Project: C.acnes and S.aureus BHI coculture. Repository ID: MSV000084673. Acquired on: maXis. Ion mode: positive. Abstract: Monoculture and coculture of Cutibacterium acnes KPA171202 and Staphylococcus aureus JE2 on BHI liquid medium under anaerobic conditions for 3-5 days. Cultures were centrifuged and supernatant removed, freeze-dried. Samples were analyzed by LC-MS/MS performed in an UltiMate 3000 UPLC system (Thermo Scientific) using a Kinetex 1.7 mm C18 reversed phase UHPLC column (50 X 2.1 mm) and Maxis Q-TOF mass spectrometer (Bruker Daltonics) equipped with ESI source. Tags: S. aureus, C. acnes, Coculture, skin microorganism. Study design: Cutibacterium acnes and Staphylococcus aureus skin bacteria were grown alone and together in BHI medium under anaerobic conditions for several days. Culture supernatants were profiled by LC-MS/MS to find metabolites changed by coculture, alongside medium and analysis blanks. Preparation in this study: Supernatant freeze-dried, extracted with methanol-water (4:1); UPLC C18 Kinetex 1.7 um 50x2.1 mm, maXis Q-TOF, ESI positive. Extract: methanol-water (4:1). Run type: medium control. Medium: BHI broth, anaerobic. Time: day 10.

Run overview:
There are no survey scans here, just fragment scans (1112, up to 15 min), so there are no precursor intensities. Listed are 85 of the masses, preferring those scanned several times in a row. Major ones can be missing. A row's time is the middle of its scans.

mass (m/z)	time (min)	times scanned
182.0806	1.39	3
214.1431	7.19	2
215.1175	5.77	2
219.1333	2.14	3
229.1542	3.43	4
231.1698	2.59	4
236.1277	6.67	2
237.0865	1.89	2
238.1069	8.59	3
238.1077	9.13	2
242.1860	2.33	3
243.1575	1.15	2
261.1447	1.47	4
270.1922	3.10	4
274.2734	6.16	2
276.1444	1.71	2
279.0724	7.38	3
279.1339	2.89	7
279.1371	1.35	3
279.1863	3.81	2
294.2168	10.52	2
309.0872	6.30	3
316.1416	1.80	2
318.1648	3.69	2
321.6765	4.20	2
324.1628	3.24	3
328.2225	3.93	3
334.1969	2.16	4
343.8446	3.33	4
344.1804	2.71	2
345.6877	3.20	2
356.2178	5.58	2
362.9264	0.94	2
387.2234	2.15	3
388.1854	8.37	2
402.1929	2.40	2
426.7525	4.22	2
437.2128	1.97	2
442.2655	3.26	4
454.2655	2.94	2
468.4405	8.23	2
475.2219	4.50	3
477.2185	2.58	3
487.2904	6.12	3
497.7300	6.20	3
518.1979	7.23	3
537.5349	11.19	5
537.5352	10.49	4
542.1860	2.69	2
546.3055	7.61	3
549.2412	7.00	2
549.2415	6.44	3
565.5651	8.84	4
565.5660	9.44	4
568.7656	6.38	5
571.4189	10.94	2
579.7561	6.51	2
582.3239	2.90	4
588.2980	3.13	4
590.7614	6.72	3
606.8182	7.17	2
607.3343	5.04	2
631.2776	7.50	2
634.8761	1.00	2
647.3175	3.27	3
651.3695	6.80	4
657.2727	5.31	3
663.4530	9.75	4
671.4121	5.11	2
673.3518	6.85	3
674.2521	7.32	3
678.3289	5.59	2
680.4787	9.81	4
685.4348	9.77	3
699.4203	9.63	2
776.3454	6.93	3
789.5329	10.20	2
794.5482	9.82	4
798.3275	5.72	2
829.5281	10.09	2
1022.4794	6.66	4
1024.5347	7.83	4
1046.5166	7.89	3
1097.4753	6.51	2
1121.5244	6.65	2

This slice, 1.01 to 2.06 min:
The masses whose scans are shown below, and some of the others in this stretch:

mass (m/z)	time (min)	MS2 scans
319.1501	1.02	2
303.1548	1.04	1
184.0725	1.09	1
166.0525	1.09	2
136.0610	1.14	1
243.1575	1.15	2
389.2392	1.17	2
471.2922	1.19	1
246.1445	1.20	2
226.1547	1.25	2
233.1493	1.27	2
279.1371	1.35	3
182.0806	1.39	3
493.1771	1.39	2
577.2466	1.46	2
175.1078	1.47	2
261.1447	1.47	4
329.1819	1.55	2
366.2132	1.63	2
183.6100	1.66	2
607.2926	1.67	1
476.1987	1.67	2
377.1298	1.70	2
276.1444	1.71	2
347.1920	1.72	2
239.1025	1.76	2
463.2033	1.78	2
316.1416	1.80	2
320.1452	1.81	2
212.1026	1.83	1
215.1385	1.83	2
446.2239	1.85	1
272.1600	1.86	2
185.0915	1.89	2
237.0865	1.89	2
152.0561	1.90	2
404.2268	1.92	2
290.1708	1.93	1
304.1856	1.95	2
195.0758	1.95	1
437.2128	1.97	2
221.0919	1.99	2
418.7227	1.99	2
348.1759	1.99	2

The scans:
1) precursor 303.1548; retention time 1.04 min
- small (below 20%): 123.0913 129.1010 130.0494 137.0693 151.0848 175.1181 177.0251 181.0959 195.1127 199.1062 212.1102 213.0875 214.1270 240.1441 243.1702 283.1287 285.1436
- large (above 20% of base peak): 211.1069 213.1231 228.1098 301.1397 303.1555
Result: Fragment formulas: 213.1231 C10H17N2O3+, 211.1069 C10H15N2O3+, 181.0959 C9H13N2O2+, 123.0913 C7H11N2+. C13H23N2O6+ fits the precursor's mass; [M+H]+ of C13H22N2O6. Structure not assigned.

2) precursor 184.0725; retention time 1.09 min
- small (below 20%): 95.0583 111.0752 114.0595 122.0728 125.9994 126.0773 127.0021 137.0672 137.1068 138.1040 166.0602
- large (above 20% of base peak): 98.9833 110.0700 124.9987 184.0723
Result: Assigned ions: 124.9987 C2H6O4P+, 98.9833 H4O4P+. Ion formula C5H15NO4P+; adduct and structure open. Confidence 1.00.

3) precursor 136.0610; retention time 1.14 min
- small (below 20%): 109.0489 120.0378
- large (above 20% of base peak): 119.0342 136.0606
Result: Ion formula C5H6N5+; adduct and structure open. Confidence 1.00.

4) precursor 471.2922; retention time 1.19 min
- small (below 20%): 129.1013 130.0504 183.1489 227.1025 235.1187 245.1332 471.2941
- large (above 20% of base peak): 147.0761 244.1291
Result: Fragments: 235.1187 C11H15N4O2+, 147.0761 C5H11N2O3+, 129.1013 C6H13N2O+. Ion formula C21H39N6O6+; adduct and structure open. Confidence 0.98.

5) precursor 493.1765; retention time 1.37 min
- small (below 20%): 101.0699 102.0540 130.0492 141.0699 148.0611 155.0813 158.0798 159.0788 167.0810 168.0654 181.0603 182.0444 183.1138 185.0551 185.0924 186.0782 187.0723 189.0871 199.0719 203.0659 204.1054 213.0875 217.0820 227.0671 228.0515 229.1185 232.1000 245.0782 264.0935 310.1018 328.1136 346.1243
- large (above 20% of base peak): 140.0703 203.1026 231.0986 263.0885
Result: Fragment formulas: 203.1026 C8H15N2O4+, 168.0654 C8H10NO3+, 140.0703 C7H10NO2+. Likely formula C18H28N4O12 ([M+H]+, ion C18H29N4O12+). Confidence 0.91. Likely class: Polypeptides.
Structure candidates for C18H28N4O12 [M+H]+, most likely first: 12% CC(O)C(N)C(=O)NC(CCC(=O)O)C(=O)NC(CC(=O)O)C(=O)NC(CCC(=O)O)C(=O)O (in silico); 88% other

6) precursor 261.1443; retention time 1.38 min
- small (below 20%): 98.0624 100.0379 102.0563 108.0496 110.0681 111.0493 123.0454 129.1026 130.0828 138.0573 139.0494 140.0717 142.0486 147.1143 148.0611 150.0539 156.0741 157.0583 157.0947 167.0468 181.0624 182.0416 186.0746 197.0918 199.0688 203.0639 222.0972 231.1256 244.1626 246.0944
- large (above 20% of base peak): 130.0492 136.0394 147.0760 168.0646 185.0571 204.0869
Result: Neutral losses: C5H8O4 to 129.1026. Likely formula C11H20N2O5 ([M+H]+, ion C11H21N2O5+). A better scan would help confirm this. Confidence 0.73.

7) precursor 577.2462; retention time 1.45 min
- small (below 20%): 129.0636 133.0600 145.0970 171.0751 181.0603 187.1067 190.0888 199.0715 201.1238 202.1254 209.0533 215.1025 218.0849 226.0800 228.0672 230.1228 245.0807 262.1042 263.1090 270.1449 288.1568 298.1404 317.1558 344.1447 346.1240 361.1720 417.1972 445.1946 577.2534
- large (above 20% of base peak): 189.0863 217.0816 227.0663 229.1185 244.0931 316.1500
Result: Peaks explained: 229.1185 C11H13N6+, 227.0663 C10H7N6O+, 189.0863 C7H13N2O4+, 171.0751 C7H11N2O3+. Likely formula C22H36N6O12 ([M+H]+, ion C22H37N6O12+). Confidence 0.93. Likely class: Carboxylic acids and derivatives.

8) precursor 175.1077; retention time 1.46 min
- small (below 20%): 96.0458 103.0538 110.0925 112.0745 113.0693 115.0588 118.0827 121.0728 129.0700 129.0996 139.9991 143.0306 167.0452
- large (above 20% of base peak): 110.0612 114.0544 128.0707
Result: Peaks explained: 128.0707 C6H10NO2+, 114.0544 C5H8NO2+, 112.0745 C6H10NO+. Ion formula C7H15N2O3+; adduct and structure open. Confidence 0.99.

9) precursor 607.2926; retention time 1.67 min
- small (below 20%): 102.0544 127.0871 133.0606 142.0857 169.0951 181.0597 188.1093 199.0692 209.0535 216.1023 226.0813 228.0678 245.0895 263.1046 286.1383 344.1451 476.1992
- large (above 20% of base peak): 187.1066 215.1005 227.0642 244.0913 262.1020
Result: Fragment formulas: 262.1020 C9H16N3O6+, 244.0913 C9H14N3O5+, 187.1066 C8H15N2O3+. Tentative composition C24H43N6O12+. Confidence 0.56.

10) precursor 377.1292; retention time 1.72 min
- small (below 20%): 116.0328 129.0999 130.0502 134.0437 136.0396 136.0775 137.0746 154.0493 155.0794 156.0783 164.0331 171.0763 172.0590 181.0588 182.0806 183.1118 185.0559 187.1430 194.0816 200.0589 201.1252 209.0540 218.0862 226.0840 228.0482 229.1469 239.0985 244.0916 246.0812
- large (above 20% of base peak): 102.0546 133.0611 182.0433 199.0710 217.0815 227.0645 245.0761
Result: Assigned ions: 217.0815 C8H13N2O5+, 182.0433 C8H8NO4+, 133.0611 C4H9N2O3+, 102.0546 C4H8NO2+. [M+H]+ of C13H20N4O9; a weak lead is Asp-Glu-Asn, NC(=O)CC(NC(=O)C(CCC(=O)O)NC(=O)C(N)CC(=O)O)C(=O)O or something close to it. Confidence 0.64.

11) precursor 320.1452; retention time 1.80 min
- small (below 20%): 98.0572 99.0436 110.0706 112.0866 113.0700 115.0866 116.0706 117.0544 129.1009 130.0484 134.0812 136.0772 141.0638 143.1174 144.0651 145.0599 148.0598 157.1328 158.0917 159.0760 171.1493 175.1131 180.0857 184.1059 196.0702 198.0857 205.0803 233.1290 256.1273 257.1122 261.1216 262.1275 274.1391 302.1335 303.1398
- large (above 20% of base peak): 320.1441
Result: Fragment formulas: 302.1335 C12H20N3O6+, 180.0857 C6H14NO5+, 158.0917 C6H12N3O2+, 143.1174 C7H15N2O+. Ion C12H22N3O7+; neutral C12H21N3O7, RDBE 4; structure open.

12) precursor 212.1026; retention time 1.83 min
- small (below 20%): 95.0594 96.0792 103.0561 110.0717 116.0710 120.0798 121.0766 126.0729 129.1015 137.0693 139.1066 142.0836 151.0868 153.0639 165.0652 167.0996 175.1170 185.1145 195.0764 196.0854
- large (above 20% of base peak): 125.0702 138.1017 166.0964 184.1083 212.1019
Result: Peaks explained: 166.0964 C8H12N3O+, 138.1017 C7H12N3+, 125.0702 C6H9N2O+. Likely formula C9H13N3O3 ([M+H]+, ion C9H14N3O3+). Confidence 0.91. Likely class: Carboxylic acids and derivatives.

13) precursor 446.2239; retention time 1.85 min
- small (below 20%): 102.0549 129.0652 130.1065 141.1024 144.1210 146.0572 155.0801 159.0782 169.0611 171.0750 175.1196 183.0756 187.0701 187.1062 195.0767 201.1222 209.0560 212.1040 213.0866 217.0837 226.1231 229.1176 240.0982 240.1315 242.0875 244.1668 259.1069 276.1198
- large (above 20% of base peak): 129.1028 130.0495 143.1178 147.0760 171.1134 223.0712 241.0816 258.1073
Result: Assigned ions: 258.1073 C10H16N3O5+, 241.0816 C10H13N2O5+, 143.1178 C7H15N2O+, 130.0495 C5H8NO3+. Likely formula C18H31N5O8 ([M+H]+, ion C18H32N5O8+). Confidence 0.98.

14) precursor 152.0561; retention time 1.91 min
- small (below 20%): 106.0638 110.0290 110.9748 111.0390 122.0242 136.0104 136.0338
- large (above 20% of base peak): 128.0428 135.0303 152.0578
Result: Ion formula C5H6N5O+; adduct and structure open. Confidence 0.97.

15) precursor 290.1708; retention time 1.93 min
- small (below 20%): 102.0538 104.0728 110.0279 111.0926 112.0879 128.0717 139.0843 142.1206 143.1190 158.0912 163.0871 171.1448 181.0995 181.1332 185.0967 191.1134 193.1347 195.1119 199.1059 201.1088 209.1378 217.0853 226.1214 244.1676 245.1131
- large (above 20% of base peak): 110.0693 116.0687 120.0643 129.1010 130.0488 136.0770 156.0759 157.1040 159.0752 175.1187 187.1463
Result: Neutral losses: C2H7N to 245.1131, C3H9NO2 to 199.1059. Tentative composition C12H24N3O5+. This ion alone may not settle the call.

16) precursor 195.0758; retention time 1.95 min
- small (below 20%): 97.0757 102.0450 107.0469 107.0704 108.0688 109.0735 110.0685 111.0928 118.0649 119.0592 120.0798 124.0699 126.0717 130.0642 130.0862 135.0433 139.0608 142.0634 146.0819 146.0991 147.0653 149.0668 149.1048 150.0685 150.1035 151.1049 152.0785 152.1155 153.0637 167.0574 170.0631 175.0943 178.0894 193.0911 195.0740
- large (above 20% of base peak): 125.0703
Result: Assigned product ions: 135.0433 C8H7O2+, 125.0703 C6H9N2O+. Likely formula C9H10N2O3 ([M+H]+, ion C9H11N2O3+). Confidence 0.81.

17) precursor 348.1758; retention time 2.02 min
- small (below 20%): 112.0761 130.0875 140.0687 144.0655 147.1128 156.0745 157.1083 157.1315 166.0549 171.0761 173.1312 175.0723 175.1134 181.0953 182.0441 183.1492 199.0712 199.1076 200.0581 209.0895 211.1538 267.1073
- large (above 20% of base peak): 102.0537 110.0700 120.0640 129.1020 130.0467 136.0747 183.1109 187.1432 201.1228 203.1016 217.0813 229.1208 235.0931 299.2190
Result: Fragment formulas: 217.0813 C8H13N2O5+, 129.1020 C6H13N2O+, 110.0700 C5H8N3+. Likely formula C14H25N3O7 ([M+H]+, ion C14H26N3O7+). Confidence 0.95.

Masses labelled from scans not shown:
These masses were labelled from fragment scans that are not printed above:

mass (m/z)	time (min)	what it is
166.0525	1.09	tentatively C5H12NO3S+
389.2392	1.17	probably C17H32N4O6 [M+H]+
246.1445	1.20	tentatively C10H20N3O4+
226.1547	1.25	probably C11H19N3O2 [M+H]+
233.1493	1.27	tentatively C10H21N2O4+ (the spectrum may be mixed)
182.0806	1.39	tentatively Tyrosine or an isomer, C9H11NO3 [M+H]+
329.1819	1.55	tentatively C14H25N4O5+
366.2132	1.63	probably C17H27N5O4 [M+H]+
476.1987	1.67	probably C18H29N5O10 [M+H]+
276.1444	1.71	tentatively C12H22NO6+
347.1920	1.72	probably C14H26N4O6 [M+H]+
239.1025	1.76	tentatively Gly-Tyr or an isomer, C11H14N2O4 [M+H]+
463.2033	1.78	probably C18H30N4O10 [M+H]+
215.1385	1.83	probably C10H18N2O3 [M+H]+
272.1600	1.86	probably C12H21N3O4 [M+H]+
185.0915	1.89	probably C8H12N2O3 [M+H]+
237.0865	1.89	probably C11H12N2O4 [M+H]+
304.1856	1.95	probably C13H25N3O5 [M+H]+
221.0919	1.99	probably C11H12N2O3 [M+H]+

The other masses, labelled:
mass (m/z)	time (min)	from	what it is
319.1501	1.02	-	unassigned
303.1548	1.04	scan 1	probably C13H22N2O6 [M+H]+
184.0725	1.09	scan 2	C5H15NO4P+
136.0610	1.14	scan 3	C5H6N5+
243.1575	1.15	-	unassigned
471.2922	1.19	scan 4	C21H39N6O6+
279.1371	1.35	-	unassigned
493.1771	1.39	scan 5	probably C18H28N4O12 [M+H]+
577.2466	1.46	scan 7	probably C22H36N6O12 [M+H]+
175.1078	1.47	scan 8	C7H15N2O3+
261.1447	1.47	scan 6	probably C11H20N2O5 [M+H]+
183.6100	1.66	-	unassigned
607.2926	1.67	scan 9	tentatively C24H43N6O12+
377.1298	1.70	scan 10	tentatively Asp-Glu-Asn or an isomer, C13H20N4O9 [M+H]+
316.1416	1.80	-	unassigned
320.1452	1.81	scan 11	C12H22N3O7+
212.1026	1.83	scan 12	probably C9H13N3O3 [M+H]+
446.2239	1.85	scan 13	probably C18H31N5O8 [M+H]+
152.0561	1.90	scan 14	C5H6N5O+
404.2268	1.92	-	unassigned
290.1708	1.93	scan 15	tentatively C12H24N3O5+
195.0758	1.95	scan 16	probably C9H10N2O3 [M+H]+
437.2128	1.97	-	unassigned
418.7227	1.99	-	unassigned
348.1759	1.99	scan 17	probably C14H25N3O7 [M+H]+